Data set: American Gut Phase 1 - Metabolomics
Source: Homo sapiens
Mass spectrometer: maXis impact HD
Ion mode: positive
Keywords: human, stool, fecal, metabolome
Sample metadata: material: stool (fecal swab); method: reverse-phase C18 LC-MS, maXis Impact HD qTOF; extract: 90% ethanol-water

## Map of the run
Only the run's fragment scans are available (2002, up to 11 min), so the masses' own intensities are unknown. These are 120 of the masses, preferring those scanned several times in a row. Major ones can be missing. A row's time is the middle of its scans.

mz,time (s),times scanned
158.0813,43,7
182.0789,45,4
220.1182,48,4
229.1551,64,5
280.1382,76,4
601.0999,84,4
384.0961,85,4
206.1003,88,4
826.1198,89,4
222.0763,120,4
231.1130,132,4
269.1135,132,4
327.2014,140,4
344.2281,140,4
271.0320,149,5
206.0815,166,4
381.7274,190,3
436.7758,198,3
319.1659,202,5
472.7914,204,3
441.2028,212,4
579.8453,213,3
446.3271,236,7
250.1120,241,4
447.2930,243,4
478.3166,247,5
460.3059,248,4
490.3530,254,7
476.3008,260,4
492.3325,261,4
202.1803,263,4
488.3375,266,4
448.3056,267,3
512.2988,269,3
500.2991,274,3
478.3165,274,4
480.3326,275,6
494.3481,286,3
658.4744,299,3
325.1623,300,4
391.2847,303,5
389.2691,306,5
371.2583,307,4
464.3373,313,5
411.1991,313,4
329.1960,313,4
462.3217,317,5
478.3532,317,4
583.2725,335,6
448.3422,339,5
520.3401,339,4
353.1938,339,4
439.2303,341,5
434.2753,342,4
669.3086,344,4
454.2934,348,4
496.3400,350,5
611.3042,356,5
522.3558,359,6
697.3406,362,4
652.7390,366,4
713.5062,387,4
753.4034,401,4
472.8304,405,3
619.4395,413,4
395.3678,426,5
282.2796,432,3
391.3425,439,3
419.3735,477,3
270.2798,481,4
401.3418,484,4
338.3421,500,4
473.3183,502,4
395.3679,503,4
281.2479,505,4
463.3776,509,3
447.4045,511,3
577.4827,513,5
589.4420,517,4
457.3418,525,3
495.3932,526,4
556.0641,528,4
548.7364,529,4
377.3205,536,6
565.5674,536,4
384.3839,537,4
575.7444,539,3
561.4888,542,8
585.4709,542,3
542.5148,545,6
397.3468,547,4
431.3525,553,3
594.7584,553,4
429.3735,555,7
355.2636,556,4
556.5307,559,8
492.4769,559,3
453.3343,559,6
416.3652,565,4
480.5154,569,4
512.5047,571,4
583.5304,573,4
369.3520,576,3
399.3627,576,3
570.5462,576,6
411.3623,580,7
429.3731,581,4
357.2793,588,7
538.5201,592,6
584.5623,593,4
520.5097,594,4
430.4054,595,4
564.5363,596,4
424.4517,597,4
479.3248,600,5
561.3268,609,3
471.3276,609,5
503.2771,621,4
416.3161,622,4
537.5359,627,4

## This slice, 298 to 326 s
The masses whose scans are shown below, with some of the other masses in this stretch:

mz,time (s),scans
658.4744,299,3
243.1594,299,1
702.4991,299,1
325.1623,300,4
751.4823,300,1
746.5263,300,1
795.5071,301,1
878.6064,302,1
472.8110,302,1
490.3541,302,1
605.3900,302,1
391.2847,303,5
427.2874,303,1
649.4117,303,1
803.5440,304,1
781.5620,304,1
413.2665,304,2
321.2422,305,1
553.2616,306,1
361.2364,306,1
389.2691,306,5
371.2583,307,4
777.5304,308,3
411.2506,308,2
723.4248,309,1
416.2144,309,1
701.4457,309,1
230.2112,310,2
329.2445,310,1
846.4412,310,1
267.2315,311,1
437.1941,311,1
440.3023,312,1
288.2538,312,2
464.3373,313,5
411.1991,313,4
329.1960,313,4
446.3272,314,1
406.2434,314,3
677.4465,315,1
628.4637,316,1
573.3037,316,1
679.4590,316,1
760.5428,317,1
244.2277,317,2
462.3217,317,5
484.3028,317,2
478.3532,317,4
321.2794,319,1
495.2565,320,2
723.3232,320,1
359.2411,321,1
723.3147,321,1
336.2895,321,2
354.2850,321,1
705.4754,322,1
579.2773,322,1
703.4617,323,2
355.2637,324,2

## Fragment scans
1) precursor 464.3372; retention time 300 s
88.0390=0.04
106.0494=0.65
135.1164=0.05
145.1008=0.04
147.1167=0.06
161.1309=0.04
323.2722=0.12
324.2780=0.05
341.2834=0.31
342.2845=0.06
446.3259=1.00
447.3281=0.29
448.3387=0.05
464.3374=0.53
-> Tentatively serinolithocholic acid, CC(CCC(=O)NC(CO)C(=O)O)C1CCC2C3CCC4CC(O)CCC4(C)C3CCC12C (C27H45NO5, [M+H]+). Class: Steroids and steroid derivatives.
Possible structures for C27H45NO5 [M+H]+ (probability):
- 63% serinolithocholic acid, CC(CCC(=O)NC(CO)C(=O)O)C1CCC2C3CCC4CC(O)CCC4(C)C3CCC12C
- 37% none of these
Peak assignments:
- 106.0494 = C3H8NO3+
- 135.1164 = C10H15+
- 147.1167 = C11H15+
- 323.2722 = C24H35+
- 341.2834 = C24H37O+
- 446.3259 = C27H44NO4+ loss of H2O
- 464.3374 = precursor

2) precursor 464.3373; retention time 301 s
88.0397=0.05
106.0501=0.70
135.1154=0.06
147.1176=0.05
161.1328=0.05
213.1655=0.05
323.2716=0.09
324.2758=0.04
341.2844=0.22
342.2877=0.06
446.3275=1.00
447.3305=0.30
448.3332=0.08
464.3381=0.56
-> Composition C27H46NO5+; not identified further. A better scan would help confirm this.
Possible structures for C27H45NO5 [M+H]+ (probability):
- 8% CNCC(=O)C1CC(O)CC2CC(O)C3C4CCC(C(C)CCC(=O)O)C4(C)CCC3C21C
- 4% Sarcoursodeoxycholic acid, CC(CCC(=O)N(C)CC(=O)O)C1CCC2C3C(O)CC4CC(O)CCC4(C)C3CCC12C
- 3% COC(=O)CNC(=O)CCC(C)C1CCC2C3C(O)CC4CC(O)CCC4(C)C3CCC12C
- 85% none of these
Peak assignments:
- 88.0397 = C3H6NO2+
- 106.0501 = C3H8NO3+
- 147.1176 = C11H15+
- 161.1328 = C12H17+
- 341.2844 = C24H37O+
- 446.3275 = C27H44NO4+ loss of H2O
- 464.3381 = precursor

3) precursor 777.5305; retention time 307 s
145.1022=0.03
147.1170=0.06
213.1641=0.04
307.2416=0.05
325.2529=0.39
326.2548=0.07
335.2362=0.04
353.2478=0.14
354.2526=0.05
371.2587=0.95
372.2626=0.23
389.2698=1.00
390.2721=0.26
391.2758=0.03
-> Composition C48H73O8+; not identified further.

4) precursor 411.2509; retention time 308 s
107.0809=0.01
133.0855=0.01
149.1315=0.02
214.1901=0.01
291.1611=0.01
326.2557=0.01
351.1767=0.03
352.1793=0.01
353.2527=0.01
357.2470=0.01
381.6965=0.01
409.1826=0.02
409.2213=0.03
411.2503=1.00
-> Tentative composition C24H36NaO4+. A better scan would help confirm this.

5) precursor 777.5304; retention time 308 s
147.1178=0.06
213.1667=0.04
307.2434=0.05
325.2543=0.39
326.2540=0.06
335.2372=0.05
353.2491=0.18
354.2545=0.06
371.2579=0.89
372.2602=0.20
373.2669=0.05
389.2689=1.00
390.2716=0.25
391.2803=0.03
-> Tentative composition C48H73O8+. A better scan would help confirm this.
Peak assignments:
- 335.2372 = C24H31O+
- 371.2579 = C24H35O3+
- 389.2689 = C24H37O4+

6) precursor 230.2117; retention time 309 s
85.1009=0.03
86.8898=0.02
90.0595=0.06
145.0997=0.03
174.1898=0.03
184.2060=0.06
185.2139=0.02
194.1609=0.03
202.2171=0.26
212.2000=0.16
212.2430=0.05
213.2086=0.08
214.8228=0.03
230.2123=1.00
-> C13H28NO2+; most likely C13H27NO2 as [M+H]+. No structure assigned.
Peak assignments:
- 85.1009 = C6H13+
- 184.2060 = C12H26N+ loss of CH2O2
- 202.2171 = C12H28NO+ loss of CO
- 212.2000 = C13H26NO+ loss of H2O
- 230.2123 = precursor

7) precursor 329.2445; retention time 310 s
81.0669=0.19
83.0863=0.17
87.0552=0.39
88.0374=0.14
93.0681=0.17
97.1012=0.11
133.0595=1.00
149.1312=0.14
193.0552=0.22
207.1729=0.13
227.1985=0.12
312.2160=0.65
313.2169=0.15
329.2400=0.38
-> Tentative composition C17H33N2O4+.

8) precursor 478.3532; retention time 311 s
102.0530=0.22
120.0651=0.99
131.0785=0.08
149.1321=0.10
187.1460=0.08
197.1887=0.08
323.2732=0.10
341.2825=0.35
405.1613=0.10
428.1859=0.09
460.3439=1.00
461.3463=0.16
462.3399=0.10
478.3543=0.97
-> Composition C28H48NO5+; not identified further. A better scan would help confirm this.

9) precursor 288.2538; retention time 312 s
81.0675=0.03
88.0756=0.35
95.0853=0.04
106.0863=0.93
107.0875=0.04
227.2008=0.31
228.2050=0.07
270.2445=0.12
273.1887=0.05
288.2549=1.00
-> Putatively Lauryl diethanolamide (C16H33NO3, [M+H]+): CCCCCCCCCCCC(=O)N(CCO)CCO Branching and double-bond position are not determined by this spectrum. Belongs to Lipids and lipid-like molecules / Fatty Acyls.
Peak assignments:
- 88.0756 = C4H10NO+
- 95.0853 = C7H11+
- 106.0863 = C4H12NO2+
- 227.2008 = C14H27O2+ loss of C2H7NO
- 288.2549 = precursor

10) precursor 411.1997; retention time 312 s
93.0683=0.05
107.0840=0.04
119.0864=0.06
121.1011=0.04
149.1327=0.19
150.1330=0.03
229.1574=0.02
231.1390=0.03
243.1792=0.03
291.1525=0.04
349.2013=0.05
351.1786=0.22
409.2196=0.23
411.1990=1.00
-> C19H32NaO8+; most likely C19H32O8 as [M+Na]+. No structure assigned. A better scan would help confirm this.
Peak assignments:
- 119.0864 = C9H11+
- 121.1011 = C9H13+
- 149.1327 = C11H17+
- 351.1786 = C17H28NaO6+ loss of C2H4O2
- 411.1990 = precursor

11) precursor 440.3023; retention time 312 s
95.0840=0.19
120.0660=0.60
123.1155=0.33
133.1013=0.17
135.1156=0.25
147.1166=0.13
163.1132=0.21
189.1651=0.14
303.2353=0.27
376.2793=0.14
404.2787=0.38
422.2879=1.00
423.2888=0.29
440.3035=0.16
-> Small ions: 147.1166 C11H15+, 133.1013 C10H13+. Formula: undetermined. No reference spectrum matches.

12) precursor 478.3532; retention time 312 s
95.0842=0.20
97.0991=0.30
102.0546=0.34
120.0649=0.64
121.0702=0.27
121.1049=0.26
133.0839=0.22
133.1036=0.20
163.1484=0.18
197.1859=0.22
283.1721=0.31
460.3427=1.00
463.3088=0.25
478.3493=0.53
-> Composition C28H48NO5+; not identified further. Much of the strong signal is not assigned to this ion.

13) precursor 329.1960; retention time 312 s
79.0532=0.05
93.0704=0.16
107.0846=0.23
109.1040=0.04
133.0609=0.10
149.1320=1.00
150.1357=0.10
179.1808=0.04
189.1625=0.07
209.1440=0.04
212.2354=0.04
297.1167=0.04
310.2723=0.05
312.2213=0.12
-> C17H29O6+; most likely C17H28O6 as [M+H]+. No structure assigned.
Peak assignments:
- 79.0532 = C6H7+
- 93.0704 = C7H9+
- 107.0846 = C8H11+
- 149.1320 = C11H17+

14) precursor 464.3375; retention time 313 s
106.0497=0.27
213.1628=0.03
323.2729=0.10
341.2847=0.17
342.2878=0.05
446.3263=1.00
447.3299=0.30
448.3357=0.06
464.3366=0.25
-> Tentatively serinolithocholic acid, CC(CCC(=O)NC(CO)C(=O)O)C1CCC2C3CCC4CC(O)CCC4(C)C3CCC12C (C27H45NO5, [M+H]+). Class: Steroids and steroid derivatives.
Possible structures for C27H45NO5 [M+H]+ (probability):
- 64% serinolithocholic acid, CC(CCC(=O)NC(CO)C(=O)O)C1CCC2C3CCC4CC(O)CCC4(C)C3CCC12C
- 36% none of these
Peak assignments:
- 106.0497 = C3H8NO3+
- 323.2729 = C24H35+
- 341.2847 = C24H37O+
- 446.3263 = C27H44NO4+ loss of H2O
- 464.3366 = precursor

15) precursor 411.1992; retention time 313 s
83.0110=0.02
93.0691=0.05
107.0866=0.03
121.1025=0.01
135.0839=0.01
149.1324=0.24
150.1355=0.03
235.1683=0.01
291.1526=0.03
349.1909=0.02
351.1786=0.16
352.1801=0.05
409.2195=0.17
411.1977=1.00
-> C19H32NaO8+; most likely C19H32O8 as [M+Na]+. No structure assigned. Class: Carboxylic acids and derivatives.
Peak assignments:
- 83.0110 = C2H4NaO2+
- 93.0691 = C7H9+
- 149.1324 = C11H17+
- 235.1683 = C15H23O2+
- 351.1786 = C17H28NaO6+ loss of C2H4O2
- 411.1977 = precursor

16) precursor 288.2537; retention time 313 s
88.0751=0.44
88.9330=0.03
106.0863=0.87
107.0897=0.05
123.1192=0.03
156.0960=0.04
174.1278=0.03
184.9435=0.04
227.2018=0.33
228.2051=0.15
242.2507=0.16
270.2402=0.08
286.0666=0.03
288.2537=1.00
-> [M+H]+ of C16H33NO3; a weak lead is Lauryl diethanolamide, CCCCCCCCCCCC(=O)N(CCO)CCO or something close to it. A better scan would help confirm this.
Possible structures for C16H33NO3 [M+H]+ (probability):
- 39% Lauryl diethanolamide, CCCCCCCCCCCC(=O)N(CCO)CCO
- 61% none of these
Peak assignments:
- 88.0751 = C4H10NO+
- 106.0863 = C4H12NO2+
- 288.2537 = precursor

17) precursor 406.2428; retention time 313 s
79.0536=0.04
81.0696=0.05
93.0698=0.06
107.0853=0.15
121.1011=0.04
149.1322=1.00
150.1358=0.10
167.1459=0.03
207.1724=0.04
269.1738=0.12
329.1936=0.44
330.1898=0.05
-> Elutes with scan 10, and the two masses fit one molecule, C19H32O8, as [M+Na]+ there and [M+NH4]+ here. The ion is then C19H36NO8+.
Peak assignments:
- 79.0536 = C6H7+
- 81.0696 = C6H9+
- 93.0698 = C7H9+
- 107.0853 = C8H11+
- 149.1322 = C11H17+
- 269.1738 = C15H25O4+
- 330.1898 = C16H28NO6+ loss of C3H8O2

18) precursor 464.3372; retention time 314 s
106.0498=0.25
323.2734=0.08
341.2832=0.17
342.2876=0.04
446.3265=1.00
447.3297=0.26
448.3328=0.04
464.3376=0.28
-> Tentatively serinolithocholic acid, CC(CCC(=O)NC(CO)C(=O)O)C1CCC2C3CCC4CC(O)CCC4(C)C3CCC12C (C27H45NO5, [M+H]+). Class: Steroids and steroid derivatives.
Possible structures for C27H45NO5 [M+H]+ (probability):
- 64% serinolithocholic acid, CC(CCC(=O)NC(CO)C(=O)O)C1CCC2C3CCC4CC(O)CCC4(C)C3CCC12C
- 36% none of these
Peak assignments:
- 106.0498 = C3H8NO3+
- 323.2734 = C24H35+
- 341.2832 = C24H37O+
- 446.3265 = C27H44NO4+ loss of H2O
- 464.3376 = precursor

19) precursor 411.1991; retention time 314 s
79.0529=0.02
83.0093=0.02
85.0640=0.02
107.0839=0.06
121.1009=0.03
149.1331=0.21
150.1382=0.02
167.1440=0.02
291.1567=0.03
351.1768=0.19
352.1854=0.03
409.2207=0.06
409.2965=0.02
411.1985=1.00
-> Composition C19H32NaO8+; not identified further. A better scan would help confirm this.
Peak assignments:
- 83.0093 = C2H4NaO2+
- 85.0640 = C5H9O+
- 121.1009 = C9H13+
- 149.1331 = C11H17+
- 291.1567 = C15H24NaO4+
- 351.1768 = C17H28NaO6+ loss of C2H4O2
- 411.1985 = precursor

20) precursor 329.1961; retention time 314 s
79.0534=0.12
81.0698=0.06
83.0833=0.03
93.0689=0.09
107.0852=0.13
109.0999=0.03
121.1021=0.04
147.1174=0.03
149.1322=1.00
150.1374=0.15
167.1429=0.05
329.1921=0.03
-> C17H29O6+; most likely C17H28O6 as [M+H]+. No structure assigned. Class: Carboxylic acids and derivatives.
Peak assignments:
- 79.0534 = C6H7+
- 81.0698 = C6H9+
- 93.0689 = C7H9+
- 107.0852 = C8H11+
- 149.1322 = C11H17+
- 167.1429 = C11H19O+
- 329.1921 = precursor

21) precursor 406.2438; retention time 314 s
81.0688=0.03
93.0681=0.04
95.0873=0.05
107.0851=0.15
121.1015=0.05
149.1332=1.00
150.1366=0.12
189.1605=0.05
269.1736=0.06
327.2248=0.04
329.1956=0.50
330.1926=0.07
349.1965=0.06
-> Appears at about the same time as scan 10, and the two masses fit one molecule, C19H32O8, as [M+Na]+ there and [M+NH4]+ here. So this ion is probably C19H36NO8+.
Peak assignments:
- 107.0851 = C8H11+
- 121.1015 = C9H13+
- 149.1332 = C11H17+
- 269.1736 = C15H25O4+
- 329.1956 = C17H29O6+ loss of C2H7NO2

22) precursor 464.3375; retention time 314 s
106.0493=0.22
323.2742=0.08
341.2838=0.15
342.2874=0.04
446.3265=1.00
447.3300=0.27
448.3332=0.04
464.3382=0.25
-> Tentatively serinolithocholic acid, CC(CCC(=O)NC(CO)C(=O)O)C1CCC2C3CCC4CC(O)CCC4(C)C3CCC12C (C27H45NO5, [M+H]+). Class: Steroids and steroid derivatives.
Possible structures for C27H45NO5 [M+H]+ (probability):
- 64% serinolithocholic acid, CC(CCC(=O)NC(CO)C(=O)O)C1CCC2C3CCC4CC(O)CCC4(C)C3CCC12C
- 36% none of these
Peak assignments:
- 106.0493 = C3H8NO3+
- 341.2838 = C24H37O+
- 446.3265 = C27H44NO4+ loss of H2O
- 464.3382 = precursor

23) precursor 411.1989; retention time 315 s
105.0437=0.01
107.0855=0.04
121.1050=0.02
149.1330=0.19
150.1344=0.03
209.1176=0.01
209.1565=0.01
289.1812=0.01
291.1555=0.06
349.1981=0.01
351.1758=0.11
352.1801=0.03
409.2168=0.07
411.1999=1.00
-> C19H32NaO8+; most likely C19H32O8 as [M+Na]+. No structure assigned. Class: Carboxylic acids and derivatives.
Peak assignments:
- 107.0855 = C8H11+
- 149.1330 = C11H17+
- 209.1176 = C12H17O3+
- 291.1555 = C15H24NaO4+
- 349.1981 = C18H30NaO5+ loss of CH2O3
- 411.1999 = precursor

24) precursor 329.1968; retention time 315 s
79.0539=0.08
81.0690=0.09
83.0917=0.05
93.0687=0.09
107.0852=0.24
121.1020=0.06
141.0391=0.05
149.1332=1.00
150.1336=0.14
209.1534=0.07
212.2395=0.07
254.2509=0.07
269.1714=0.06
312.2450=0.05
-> Composition C17H29O6+; not identified further. A better scan would help confirm this.
Peak assignments:
- 79.0539 = C6H7+
- 81.0690 = C6H9+
- 107.0852 = C8H11+
- 121.1020 = C9H13+
- 141.0391 = C3H9O6+
- 149.1332 = C11H17+
- 209.1534 = C13H21O2+

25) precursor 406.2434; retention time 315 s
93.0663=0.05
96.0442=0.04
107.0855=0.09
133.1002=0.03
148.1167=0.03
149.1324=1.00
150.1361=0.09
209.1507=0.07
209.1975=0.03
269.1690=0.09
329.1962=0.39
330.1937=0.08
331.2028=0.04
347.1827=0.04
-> Appears at about the same time as scan 10, and together they fit one molecule, C19H32O8, as [M+Na]+ there and [M+NH4]+ here. The ion is then C19H36NO8+.
Peak assignments:
- 107.0855 = C8H11+
- 149.1324 = C11H17+
- 329.1962 = C17H29O6+ loss of C2H7NO2

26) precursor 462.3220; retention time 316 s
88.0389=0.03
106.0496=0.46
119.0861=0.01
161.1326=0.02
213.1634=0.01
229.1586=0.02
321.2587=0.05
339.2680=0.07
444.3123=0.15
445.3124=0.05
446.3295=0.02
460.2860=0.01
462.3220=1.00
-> [M+H-H2O]+ of C27H45NO6; probably Ser-CDCA, CC(CCC(=O)NC(CO)C(=O)O)C1CCC2C3C(O)CC4CC(O)CCC4(C)C3CCC12C or a near isomer. Class: Steroids and steroid derivatives.
Peak assignments:
- 88.0389 = C3H6NO2+
- 106.0496 = C3H8NO3+
- 229.1586 = C16H21O+
- 339.2680 = C24H35O+
- 462.3220 = precursor

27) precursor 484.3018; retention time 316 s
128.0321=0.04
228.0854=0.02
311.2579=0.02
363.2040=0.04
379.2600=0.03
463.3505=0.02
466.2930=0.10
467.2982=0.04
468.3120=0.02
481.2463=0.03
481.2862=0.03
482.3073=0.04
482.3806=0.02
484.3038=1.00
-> Composition C27H43NNaO5+; not identified further. Another ion of the same compound would help confirm this.

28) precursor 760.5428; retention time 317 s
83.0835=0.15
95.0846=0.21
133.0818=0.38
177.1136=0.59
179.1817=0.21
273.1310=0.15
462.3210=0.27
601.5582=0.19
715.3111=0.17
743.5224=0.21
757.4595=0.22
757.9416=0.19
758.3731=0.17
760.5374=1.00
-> Formula: undetermined. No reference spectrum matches.

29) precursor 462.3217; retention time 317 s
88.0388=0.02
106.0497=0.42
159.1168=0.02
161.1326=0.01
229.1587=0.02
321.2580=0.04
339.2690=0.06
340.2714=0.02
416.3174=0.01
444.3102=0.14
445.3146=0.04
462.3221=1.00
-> Composition C27H44NO5+; not identified further. Class: Steroids and steroid derivatives.
Peak assignments:
- 88.0388 = C3H6NO2+
- 106.0497 = C3H8NO3+
- 229.1587 = C16H21O+
- 321.2580 = C24H33+
- 339.2690 = C24H35O+
- 444.3102 = C27H42NO4+ loss of H2O
- 462.3221 = precursor

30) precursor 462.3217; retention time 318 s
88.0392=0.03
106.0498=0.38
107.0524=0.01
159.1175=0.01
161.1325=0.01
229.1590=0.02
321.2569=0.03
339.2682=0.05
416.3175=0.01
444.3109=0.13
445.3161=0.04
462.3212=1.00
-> Composition C27H44NO5+; not identified further. Class: Steroids and steroid derivatives.
Peak assignments:
- 88.0392 = C3H6NO2+
- 106.0498 = C3H8NO3+
- 229.1590 = C16H21O+
- 321.2569 = C24H33+
- 339.2682 = C24H35O+
- 444.3109 = C27H42NO4+ loss of H2O
- 462.3212 = precursor

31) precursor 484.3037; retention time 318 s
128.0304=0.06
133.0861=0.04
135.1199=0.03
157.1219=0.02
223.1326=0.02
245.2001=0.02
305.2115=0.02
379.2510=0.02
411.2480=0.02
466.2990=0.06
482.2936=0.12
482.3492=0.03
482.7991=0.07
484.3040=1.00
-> Composition C27H43NNaO5+; not identified further. Another ion of the same compound would help confirm this.

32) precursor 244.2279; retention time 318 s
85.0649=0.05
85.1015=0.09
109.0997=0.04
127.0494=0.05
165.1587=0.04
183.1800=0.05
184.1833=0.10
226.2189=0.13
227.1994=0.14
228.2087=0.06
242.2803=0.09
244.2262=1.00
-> Tentative composition C14H30NO2+.

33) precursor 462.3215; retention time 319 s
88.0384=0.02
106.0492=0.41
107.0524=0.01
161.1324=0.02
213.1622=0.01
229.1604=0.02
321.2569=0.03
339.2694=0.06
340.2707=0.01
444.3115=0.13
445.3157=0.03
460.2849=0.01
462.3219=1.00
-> [M+H-H2O]+ of C27H45NO6; probably Ser-CDCA, CC(CCC(=O)NC(CO)C(=O)O)C1CCC2C3C(O)CC4CC(O)CCC4(C)C3CCC12C or a near isomer. Class: Steroids and steroid derivatives.
Peak assignments:
- 88.0384 = C3H6NO2+
- 106.0492 = C3H8NO3+
- 161.1324 = C12H17+
- 321.2569 = C24H33+
- 444.3115 = C27H42NO4+ loss of H2O
- 462.3219 = precursor

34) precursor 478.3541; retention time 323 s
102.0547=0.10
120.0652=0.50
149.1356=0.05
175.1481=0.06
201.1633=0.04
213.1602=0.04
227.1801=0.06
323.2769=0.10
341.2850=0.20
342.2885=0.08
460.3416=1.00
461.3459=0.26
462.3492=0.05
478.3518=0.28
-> [M+H]+ of C28H47NO5; a weak lead is threoninolithocholic acid, CC(O)C(NC(=O)CCC(C)C1CCC2C3CCC4CC(O)CCC4(C)C3CCC12C)C(=O)O or something close to it. Class: Steroids and steroid derivatives.
Possible structures for C28H47NO5 [M+H]+ (probability):
- 35% threoninolithocholic acid, CC(O)C(NC(=O)CCC(C)C1CCC2C3CCC4CC(O)CCC4(C)C3CCC12C)C(=O)O
- 65% none of these
Peak assignments:
- 102.0547 = C4H8NO2+
- 120.0652 = C4H10NO3+
- 175.1481 = C13H19+
- 201.1633 = C15H21+
- 227.1801 = C17H23+
- 460.3416 = C28H46NO4+ loss of H2O
- 478.3518 = precursor

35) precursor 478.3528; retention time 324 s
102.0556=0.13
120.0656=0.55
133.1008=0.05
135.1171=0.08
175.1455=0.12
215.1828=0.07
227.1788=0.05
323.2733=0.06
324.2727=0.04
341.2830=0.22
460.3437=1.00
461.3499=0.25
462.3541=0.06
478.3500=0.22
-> Composition C28H48NO5+; not identified further.

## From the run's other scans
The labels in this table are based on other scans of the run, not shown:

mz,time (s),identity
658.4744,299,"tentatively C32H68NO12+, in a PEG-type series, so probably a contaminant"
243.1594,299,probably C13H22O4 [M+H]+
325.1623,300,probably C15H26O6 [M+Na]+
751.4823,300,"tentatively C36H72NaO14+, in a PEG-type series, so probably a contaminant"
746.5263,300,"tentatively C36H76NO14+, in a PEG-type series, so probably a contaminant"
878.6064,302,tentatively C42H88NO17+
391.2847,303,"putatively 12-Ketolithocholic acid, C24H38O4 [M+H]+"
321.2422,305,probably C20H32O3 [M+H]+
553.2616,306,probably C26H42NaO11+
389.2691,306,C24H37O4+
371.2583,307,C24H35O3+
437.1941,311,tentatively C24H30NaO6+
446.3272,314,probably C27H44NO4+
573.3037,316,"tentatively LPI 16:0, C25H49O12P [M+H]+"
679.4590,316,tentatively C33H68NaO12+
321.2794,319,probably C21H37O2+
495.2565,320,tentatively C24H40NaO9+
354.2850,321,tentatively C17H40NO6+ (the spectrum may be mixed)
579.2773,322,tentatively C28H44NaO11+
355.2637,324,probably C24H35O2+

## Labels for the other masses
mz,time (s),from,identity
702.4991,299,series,"probably an ethoxylated polymer, in a series 44.026 Da apart in neutral mass"
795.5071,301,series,"probably an ethoxylated polymer, in a series 44.026 Da apart in neutral mass"
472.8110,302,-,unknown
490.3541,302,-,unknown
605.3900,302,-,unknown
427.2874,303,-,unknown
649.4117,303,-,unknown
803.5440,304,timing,probably [2M+Na]+ of the molecule that gives 391.2847 (putatively 12-Ketolithocholic acid)
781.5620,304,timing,probably [2M+H]+ of the molecule that gives 391.2847 (putatively 12-Ketolithocholic acid)
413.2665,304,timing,probably [M+Na]+ of the molecule that gives 391.2847 (putatively 12-Ketolithocholic acid)
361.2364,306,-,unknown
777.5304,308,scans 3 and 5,probably C48H73O8+
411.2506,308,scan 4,tentatively C24H36NaO4+
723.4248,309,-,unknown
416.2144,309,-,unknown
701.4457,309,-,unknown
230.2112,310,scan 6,probably C13H27NO2 [M+H]+
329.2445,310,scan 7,tentatively C17H33N2O4+
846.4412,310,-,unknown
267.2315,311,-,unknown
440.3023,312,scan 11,unknown
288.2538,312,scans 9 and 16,"putatively Lauryl diethanolamide or an isomer, C16H33NO3 [M+H]+, usually a lab contaminant"
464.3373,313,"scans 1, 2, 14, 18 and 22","tentatively serinolithocholic acid, C27H45NO5 [M+H]+"
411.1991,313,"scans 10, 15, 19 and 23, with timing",probably [M+Na]+ of the molecule that gives 406.2434 (C19H32O8)
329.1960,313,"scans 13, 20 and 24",probably C17H28O6 [M+H]+
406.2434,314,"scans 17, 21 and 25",probably C19H32O8 [M+NH4]+
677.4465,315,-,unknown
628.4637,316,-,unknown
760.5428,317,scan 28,unknown
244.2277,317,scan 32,tentatively C14H30NO2+
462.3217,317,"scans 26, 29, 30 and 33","likely Ser-CDCA or an isomer, C27H45NO6 [M+H-H2O]+"
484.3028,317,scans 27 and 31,probably C27H43NNaO5+
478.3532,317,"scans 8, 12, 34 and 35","tentatively threoninolithocholic acid or an isomer, C28H47NO5 [M+H]+"
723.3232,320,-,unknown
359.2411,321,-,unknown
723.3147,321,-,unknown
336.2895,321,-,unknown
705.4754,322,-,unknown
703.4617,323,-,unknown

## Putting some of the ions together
- At 303 s, 4 masses probably come from one molecule, putatively 12-Ketolithocholic acid (C24H38O4): 391.2847 [M+H]+, 413.2665 [M+Na]+, 781.5620 [2M+H]+ and 803.5440 [2M+Na]+.
- At 314 s, 2 masses probably come from one molecule, C19H32O8: 406.2434 [M+NH4]+ and 411.1991 [M+Na]+.